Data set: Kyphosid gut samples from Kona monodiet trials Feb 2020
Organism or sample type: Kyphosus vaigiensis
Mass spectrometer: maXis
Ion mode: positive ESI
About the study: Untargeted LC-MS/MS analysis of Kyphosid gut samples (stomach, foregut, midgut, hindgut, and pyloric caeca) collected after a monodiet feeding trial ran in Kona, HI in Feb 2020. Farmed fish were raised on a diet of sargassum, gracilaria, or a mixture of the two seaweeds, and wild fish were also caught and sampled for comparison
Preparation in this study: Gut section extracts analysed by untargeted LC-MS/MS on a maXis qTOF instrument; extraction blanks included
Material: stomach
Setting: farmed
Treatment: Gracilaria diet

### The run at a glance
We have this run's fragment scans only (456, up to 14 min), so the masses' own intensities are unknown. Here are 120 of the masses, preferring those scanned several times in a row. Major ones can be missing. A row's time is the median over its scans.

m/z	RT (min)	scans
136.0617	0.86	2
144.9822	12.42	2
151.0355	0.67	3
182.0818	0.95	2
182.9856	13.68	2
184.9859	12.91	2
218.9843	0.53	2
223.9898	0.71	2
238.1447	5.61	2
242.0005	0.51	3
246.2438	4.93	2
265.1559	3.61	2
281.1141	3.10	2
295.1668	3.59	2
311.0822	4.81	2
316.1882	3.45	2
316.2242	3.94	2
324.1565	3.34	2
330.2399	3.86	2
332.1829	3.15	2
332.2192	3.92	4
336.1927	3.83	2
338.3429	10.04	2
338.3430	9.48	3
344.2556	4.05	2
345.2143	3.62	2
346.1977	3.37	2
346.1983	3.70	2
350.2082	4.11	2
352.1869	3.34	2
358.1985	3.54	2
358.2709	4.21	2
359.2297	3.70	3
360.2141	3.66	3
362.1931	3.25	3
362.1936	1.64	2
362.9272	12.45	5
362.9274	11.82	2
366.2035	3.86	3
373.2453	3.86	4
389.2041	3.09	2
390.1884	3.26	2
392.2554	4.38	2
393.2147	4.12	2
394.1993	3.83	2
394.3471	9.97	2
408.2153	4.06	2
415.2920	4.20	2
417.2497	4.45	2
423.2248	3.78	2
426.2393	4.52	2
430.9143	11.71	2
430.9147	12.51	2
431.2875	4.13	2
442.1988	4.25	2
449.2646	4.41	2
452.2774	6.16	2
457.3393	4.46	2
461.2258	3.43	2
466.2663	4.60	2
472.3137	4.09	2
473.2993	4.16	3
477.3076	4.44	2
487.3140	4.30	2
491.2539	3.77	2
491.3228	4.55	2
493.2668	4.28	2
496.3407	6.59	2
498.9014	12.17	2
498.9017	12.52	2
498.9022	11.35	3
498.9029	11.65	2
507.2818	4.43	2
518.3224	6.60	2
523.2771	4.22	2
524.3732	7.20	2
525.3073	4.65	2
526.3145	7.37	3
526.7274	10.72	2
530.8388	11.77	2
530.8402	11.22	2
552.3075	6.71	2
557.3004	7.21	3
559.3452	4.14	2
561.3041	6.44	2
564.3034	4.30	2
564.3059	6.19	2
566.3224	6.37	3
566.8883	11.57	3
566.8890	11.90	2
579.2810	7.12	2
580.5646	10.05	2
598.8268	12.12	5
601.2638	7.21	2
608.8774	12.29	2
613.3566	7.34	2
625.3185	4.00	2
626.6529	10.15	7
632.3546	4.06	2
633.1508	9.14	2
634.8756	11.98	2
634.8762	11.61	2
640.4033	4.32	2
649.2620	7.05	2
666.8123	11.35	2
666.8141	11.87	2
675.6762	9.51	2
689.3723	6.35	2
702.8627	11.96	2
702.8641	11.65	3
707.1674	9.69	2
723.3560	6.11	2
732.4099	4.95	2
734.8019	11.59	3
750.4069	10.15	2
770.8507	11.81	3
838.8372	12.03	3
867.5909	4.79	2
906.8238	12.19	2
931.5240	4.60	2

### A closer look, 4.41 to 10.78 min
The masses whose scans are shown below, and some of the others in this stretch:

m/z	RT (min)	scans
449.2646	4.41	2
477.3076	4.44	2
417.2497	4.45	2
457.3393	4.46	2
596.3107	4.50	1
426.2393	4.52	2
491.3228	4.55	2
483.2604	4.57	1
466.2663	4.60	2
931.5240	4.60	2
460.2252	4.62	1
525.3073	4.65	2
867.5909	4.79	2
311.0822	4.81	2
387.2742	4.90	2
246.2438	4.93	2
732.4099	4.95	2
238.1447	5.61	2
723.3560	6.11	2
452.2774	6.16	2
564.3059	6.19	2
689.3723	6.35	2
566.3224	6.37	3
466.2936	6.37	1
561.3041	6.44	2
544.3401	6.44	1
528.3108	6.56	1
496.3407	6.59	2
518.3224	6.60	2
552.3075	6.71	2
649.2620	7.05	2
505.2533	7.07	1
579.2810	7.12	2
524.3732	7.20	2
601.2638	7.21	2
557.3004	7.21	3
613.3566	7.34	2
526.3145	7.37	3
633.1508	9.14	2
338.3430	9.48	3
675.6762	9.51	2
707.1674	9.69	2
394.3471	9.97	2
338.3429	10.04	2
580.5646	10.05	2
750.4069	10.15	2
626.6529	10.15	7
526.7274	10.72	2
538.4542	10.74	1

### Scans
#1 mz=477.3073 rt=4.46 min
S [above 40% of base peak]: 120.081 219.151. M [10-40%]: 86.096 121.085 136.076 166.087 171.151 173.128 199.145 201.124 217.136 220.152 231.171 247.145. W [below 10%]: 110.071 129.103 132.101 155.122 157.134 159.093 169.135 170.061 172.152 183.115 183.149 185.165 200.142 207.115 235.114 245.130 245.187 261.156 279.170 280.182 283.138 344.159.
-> C25H41N4O5+; most likely C25H40N4O5 as [M+H]+. No structure assigned. Estimated probability 0.95.
Possible structures for C25H40N4O5 [M+H]+ (probability):
  CCC(C)C(NC(=O)C(NC(=O)C(NC(=O)C(N)Cc1ccccc1)C(C)C)C(C)C)C(=O)O (in silico) (0.06)
  CC(C)CC(NC(=O)C(NC(=O)C(NC(=O)C(N)Cc1ccccc1)C(C)C)C(C)C)C(=O)O (in silico) (0.05)
  other (0.89)
Annotated peaks:
  283.138: C12H19N4O4+
  279.170: C15H23N2O3+
  261.156: C10H21N4O4+
  247.145: C14H19N2O2+
  245.187: C12H25N2O3+
  231.171: C11H23N2O3+
  201.124: C9H17N2O3+
  199.145: C10H19N2O2+
  185.165: C10H21N2O+
  183.149: C10H19N2O+
  173.128: C8H17N2O2+
  157.134: C8H17N2O+
  136.076: C8H10NO+
  132.101: C6H14NO2+
  110.071: C5H8N3+
  86.096: C5H12N+

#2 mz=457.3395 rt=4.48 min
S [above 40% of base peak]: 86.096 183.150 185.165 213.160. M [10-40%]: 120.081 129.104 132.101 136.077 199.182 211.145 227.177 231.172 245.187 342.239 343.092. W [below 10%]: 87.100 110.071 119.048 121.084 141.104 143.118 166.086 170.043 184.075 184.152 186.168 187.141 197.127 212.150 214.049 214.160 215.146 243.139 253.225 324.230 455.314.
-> C23H45N4O5+; most likely C23H44N4O5 as [M+H]+. No structure assigned. Estimated probability 0.94.
Annotated peaks:
  342.239: C17H32N3O4+
  245.187: C12H25N2O3+
  243.139: C16H19O2+
  231.172: C14H21N3+•
  227.177: C12H23N2O2+
  214.160: C15H20N+
  214.049: C12H8NO3+
  213.160: C11H21N2O2+
  211.145: C11H19N2O2+
  197.127: C10H17N2O2+
  185.165: C10H21N2O+
  184.075: C12H10NO+
  166.086: C9H12NO2+
  143.118: C7H15N2O+
  132.101: C6H14NO2+
  110.071: C5H8N3+
  86.096: C5H12N+

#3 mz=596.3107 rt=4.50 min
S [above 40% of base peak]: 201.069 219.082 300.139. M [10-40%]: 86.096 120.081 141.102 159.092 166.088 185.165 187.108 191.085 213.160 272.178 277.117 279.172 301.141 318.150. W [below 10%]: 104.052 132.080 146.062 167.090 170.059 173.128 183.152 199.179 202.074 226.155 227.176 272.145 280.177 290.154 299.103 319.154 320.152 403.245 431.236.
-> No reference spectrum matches. Formula: undetermined. Small ions: 132.080 C9H10N+, 86.096 C5H12N+.

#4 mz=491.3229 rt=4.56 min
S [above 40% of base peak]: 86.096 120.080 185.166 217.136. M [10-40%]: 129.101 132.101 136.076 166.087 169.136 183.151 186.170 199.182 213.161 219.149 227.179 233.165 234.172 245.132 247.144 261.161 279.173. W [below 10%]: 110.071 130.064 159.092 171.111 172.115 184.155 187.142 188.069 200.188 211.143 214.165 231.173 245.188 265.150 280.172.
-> C26H43N4O5+; most likely C26H42N4O5 as [M+H]+. No structure assigned. Estimated probability 0.94. Class: Polypeptides.
Annotated peaks:
  265.150: C9H21N4O5+
  261.161: C15H21N2O2+
  247.144: C14H19N2O2+
  245.132: C19H17+
  234.172: C14H22N2O+•
  233.165: C14H21N2O+
  231.173: C16H23O+
  227.179: C17H23+
  219.149: C13H19N2O+
  213.161: C11H21N2O2+
  211.143: C11H19N2O2+
  185.166: C10H21N2O+
  166.087: C9H12NO2+
  159.092: C10H11N2+
  136.076: C8H10NO+
  110.071: C5H8N3+
  86.096: C5H12N+

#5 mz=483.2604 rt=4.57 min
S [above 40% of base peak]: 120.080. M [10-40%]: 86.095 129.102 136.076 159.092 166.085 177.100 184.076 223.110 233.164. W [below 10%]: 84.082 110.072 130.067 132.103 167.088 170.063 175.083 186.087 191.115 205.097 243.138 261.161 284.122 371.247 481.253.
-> C26H35N4O5+; most likely C26H34N4O5 as [M+H]+. No structure assigned. Estimated probability 0.95. Class: Polypeptides.
Possible structures for C26H34N4O5 [M+H]+ (probability):
  CC(C)CC(N)C(=O)NC(Cc1ccccc1)C(=O)NCC(=O)NC(Cc1ccccc1)C(=O)O (in silico) (0.12)
  CC(C)CC(NC(=O)C(N)Cc1ccccc1)C(=O)NCC(=O)NC(Cc1ccccc1)C(=O)O (in silico) (0.03)
  other (0.85)
Annotated peaks:
  284.122: C12H18N3O5+
  243.138: C16H19O2+
  233.164: C14H21N2O+
  223.110: C14H13N3+•
  205.097: C11H13N2O2+
  191.115: C6H15N4O3+
  186.087: C7H12N3O3+
  184.076: C12H10NO+
  175.083: C5H11N4O3+
  159.092: C10H11N2+
  136.076: C8H10NO+
  110.072: C5H8N3+

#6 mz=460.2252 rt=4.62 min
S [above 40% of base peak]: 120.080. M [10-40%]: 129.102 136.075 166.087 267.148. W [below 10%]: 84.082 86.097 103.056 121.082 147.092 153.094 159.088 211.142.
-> Tentatively NC(Cc1ccccc1)C(=O)NC(Cc1ccccc1)C(=O)NC(Cc1ccccc1)C(=O)O or a related isomer (C27H29N3O4, [M+H]+). Estimated probability 0.66.
Annotated peaks:
  267.148: C17H19N2O+
  166.087: C9H12NO2+
  147.092: C9H11N2+
  136.075: C8H10NO+
  86.097: C5H12N+
  84.082: C5H10N+

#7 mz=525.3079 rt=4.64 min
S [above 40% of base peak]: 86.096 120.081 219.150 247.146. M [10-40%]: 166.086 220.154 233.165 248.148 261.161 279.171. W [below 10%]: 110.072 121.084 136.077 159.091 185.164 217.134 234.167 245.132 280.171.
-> Ion formula C29H41N4O5+; adduct and structure open. Estimated probability 0.99.
Annotated peaks:
  279.171: C15H23N2O3+
  233.165: C14H21N2O+
  219.150: C13H19N2O+
  217.134: C13H17N2O+
  185.164: C10H21N2O+
  166.086: C9H12NO2+
  159.091: C10H11N2+
  86.096: C5H12N+

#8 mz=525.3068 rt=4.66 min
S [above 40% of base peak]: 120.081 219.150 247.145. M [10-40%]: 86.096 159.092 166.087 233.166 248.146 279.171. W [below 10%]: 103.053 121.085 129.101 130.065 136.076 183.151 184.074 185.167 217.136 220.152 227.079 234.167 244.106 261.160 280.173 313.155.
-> C29H41N4O5+; most likely C29H40N4O5 as [M+H]+. No structure assigned. Estimated probability 0.96.
Possible structures for C29H40N4O5 [M+H]+ (probability):
  CC(C)CC(NC(=O)C(NC(=O)C(N)Cc1ccccc1)C(C)C)C(=O)NC(Cc1ccccc1)C(=O)O (in silico) (0.18)
  CCC(C)C(NC(=O)C(NC(=O)C(N)Cc1ccccc1)C(C)C)C(=O)NC(Cc1ccccc1)C(=O)O (in silico) (0.05)
  other (0.77)
Annotated peaks:
  279.171: C15H23N2O3+
  261.160: C15H21N2O2+
  247.145: C14H19N2O2+
  244.106: C13H14N3O2+
  219.150: C13H19N2O+
  166.087: C9H12NO2+
  159.092: C10H11N2+
  130.065: C9H8N+
  86.096: C5H12N+

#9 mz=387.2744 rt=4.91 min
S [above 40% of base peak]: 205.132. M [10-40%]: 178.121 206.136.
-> Ion formula C20H36N4NaO2+; adduct and structure open. Estimated probability 0.98.
Annotated peaks:
  205.132: C10H18N2NaO+
  178.121: C9H17NNaO+

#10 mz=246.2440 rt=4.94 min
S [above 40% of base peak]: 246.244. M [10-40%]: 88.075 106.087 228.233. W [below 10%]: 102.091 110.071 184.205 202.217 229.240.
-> Ion formula C14H32NO2+; adduct and structure open. Estimated probability 1.00. Class: Fatty Acyls.
Annotated peaks:
  246.244: C14H32NO2+ precursor
  228.233: C14H30NO+ (H2O lost)
  202.217: C12H28NO+ (C2H4O lost)
  184.205: C12H26N+ (C2H6O2 lost)

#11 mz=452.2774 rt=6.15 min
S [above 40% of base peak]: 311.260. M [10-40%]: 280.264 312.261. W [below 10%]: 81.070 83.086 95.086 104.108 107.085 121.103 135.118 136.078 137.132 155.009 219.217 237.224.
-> Fragments are those of a lysophosphatidylethanolamine. Mass fits LPE 16:1, C21H42NO7P, as [M+H]+. Double-bond position and branching are not determined.
Annotated peaks:
  311.260: C19H35O3+
  280.264: C18H34NO+
  137.132: C10H17+
  95.086: C7H11+
  83.086: C6H11+
  81.070: C6H9+

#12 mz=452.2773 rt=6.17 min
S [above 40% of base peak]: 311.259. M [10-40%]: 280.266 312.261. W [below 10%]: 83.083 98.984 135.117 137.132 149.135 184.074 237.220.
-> LPE 16:1, C21H42NO7P, [M+H]+; lysophosphatidylethanolamine by its class-specific fragments. Double-bond position and branching are not determined.
Annotated peaks:
  311.259: C19H35O3+
  137.132: C10H17+

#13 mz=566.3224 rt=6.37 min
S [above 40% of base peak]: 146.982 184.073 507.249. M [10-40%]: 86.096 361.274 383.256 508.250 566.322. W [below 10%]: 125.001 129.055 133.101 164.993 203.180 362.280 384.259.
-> C28H50NNaO7P+; most likely C28H50NO7P as [M+Na]+. No structure assigned. Estimated probability 0.93.
Annotated peaks:
  566.322: C28H50NNaO7P+ precursor
  507.249: C25H41NaO7P+ (C3H9N lost)
  361.274: C23H37O3+
  203.180: C15H23+
  164.993: C2H7NaO5P+
  146.982: C2H5NaO4P+
  133.101: C10H13+
  86.096: C5H12N+

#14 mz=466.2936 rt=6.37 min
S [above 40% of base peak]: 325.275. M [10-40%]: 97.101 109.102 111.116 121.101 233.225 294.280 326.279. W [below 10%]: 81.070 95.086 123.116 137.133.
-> LPE 17:1, C22H44NO7P, [M+H]+; lysophosphatidylethanolamine by its class-specific fragments. The chain is known only by its carbons and double bonds.
Annotated peaks:
  325.275: C20H37O3+
  294.280: C19H36NO+
  233.225: C17H29+
  137.133: C10H17+
  123.116: C9H15+
  121.101: C9H13+
  97.101: C7H13+
  95.086: C7H11+
  81.070: C6H9+

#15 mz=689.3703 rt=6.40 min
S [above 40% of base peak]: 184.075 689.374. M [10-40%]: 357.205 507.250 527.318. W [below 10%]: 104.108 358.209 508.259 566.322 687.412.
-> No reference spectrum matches. Formula: undetermined. Neutral losses: C6H10O5 to 527.318. Small ions: 104.108 C5H14NO+. Possible markers: 104.108 (choline).

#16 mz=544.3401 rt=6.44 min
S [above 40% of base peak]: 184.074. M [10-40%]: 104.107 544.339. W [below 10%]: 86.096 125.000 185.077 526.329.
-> Appears at about the same time as scan 13, and together they fit one molecule, C28H50NO7P, as [M+Na]+ there and [M+H]+ here. Lipid: LPC 20:4 (C28H50NO7P, [M+H]+).
Annotated peaks:
  544.339: C28H51NO7P+ precursor
  184.074: C5H15NO4P+
  125.000: C2H6O4P+
  104.107: C5H14NO+
  86.096: C5H12N+

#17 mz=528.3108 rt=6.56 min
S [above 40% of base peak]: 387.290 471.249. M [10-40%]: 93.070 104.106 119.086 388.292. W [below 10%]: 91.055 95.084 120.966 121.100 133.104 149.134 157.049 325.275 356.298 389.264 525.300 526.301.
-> Level 3: LPE 22:5 | C27H46NO7P | [M+H]+. Double-bond position and branching are not determined.
Annotated peaks:
  471.249: C24H40O7P+ (C3H7N lost)
  387.290: C25H39O3+
  325.275: C20H37O3+
  157.049: C7H9O4+
  119.086: C9H11+
  93.070: C7H9+
  91.055: C7H7+

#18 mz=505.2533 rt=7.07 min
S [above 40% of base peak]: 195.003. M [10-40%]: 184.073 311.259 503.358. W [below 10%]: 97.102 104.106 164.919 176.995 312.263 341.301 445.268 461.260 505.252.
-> C22H43NaO9P+; most likely C22H43O9P as [M+Na]+. No structure assigned. Estimated probability 0.94. Class: Glycerophospholipids.
Annotated peaks:
  505.252: C22H43NaO9P+ precursor
  311.259: C19H35O3+
  195.003: C3H9NaO6P+

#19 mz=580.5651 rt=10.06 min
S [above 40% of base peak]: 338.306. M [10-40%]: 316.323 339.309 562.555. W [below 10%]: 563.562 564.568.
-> C37H74NO3+; most likely C37H73NO3 as [M+H]+. No structure assigned. Estimated probability 0.85.
Annotated peaks:
  562.555: C37H72NO2+ (H2O lost)
  338.306: C21H40NO2+
  316.323: C19H42NO2+

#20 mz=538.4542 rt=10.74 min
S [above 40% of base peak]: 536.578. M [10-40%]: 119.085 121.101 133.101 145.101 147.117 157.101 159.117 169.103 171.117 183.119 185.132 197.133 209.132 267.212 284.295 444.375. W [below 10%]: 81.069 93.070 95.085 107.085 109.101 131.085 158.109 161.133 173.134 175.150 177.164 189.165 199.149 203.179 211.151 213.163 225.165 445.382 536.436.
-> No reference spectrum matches. Formula: undetermined. Small ions: 171.117 C13H15+, 161.133 C12H17+, 159.117 C12H15+, 157.101 C12H13+, 147.117 C11H15+, 145.101 C11H13+, 133.101 C10H13+, 131.085 C10H11+, 121.101 C9H13+, 119.085 C9H11+, 109.101 C8H13+, 107.085 C8H11+, 95.085 C7H11+, 93.070 C7H9+, 81.069 C6H9+.

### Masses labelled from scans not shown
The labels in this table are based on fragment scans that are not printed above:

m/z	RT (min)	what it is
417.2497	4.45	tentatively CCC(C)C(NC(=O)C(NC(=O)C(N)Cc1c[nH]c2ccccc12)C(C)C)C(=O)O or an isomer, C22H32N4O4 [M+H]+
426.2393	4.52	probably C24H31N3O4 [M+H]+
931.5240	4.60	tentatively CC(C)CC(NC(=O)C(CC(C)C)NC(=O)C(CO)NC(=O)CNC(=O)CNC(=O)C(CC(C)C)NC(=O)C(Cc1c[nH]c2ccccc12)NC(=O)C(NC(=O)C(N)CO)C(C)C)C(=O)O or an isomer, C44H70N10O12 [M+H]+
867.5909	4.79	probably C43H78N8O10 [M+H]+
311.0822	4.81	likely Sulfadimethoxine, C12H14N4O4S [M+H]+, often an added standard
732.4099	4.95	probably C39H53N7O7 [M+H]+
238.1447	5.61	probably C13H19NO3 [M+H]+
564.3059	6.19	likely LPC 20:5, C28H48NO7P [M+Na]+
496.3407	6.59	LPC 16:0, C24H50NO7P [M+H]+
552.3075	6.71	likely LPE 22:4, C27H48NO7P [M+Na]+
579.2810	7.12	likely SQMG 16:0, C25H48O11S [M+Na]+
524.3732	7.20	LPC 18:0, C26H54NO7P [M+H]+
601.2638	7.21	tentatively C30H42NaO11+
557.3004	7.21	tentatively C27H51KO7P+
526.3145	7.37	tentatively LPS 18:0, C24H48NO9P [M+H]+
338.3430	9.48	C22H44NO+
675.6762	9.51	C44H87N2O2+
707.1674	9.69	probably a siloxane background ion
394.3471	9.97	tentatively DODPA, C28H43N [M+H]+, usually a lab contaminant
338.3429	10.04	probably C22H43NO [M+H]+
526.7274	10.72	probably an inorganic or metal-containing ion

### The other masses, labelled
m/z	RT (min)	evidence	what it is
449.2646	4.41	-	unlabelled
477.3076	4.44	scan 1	probably C25H40N4O5 [M+H]+
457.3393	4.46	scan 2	probably C23H44N4O5 [M+H]+
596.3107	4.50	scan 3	unlabelled
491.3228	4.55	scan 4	probably C26H42N4O5 [M+H]+
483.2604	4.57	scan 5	probably C26H34N4O5 [M+H]+
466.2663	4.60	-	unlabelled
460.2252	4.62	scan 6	tentatively NC(Cc1ccccc1)C(=O)NC(Cc1ccccc1)C(=O)NC(Cc1ccccc1)C(=O)O or an isomer, C27H29N3O4 [M+H]+
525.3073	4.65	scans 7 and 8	probably C29H40N4O5 [M+H]+
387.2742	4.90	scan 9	C20H36N4NaO2+
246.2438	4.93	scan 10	C14H32NO2+
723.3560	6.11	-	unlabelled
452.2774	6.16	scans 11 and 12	LPE 16:1, C21H42NO7P [M+H]+
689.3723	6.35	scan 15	unlabelled
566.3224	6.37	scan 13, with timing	probably [M+Na]+ of the molecule that gives 544.3401 (LPC 20:4)
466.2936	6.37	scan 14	LPE 17:1, C22H44NO7P [M+H]+
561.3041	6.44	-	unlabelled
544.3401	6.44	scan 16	LPC 20:4, C28H50NO7P [M+H]+
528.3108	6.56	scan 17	LPE 22:5, C27H46NO7P [M+H]+
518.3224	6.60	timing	probably [M+Na]+ of the molecule that gives 496.3407 (LPC 16:0)
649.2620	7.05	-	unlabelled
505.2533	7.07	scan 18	probably C22H43O9P [M+Na]+
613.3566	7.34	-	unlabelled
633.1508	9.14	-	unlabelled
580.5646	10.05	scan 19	probably C37H73NO3 [M+H]+
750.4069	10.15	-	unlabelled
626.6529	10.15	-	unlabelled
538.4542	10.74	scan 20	unlabelled

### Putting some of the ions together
- At 6.44 min, 2 masses probably come from one molecule, LPC 20:4 (C28H50NO7P): 544.3401 [M+H]+ and 566.3224 [M+Na]+.
- At 6.59 min, 2 masses probably come from one molecule, LPC 16:0 (C24H50NO7P): 496.3407 [M+H]+ and 518.3224 [M+Na]+.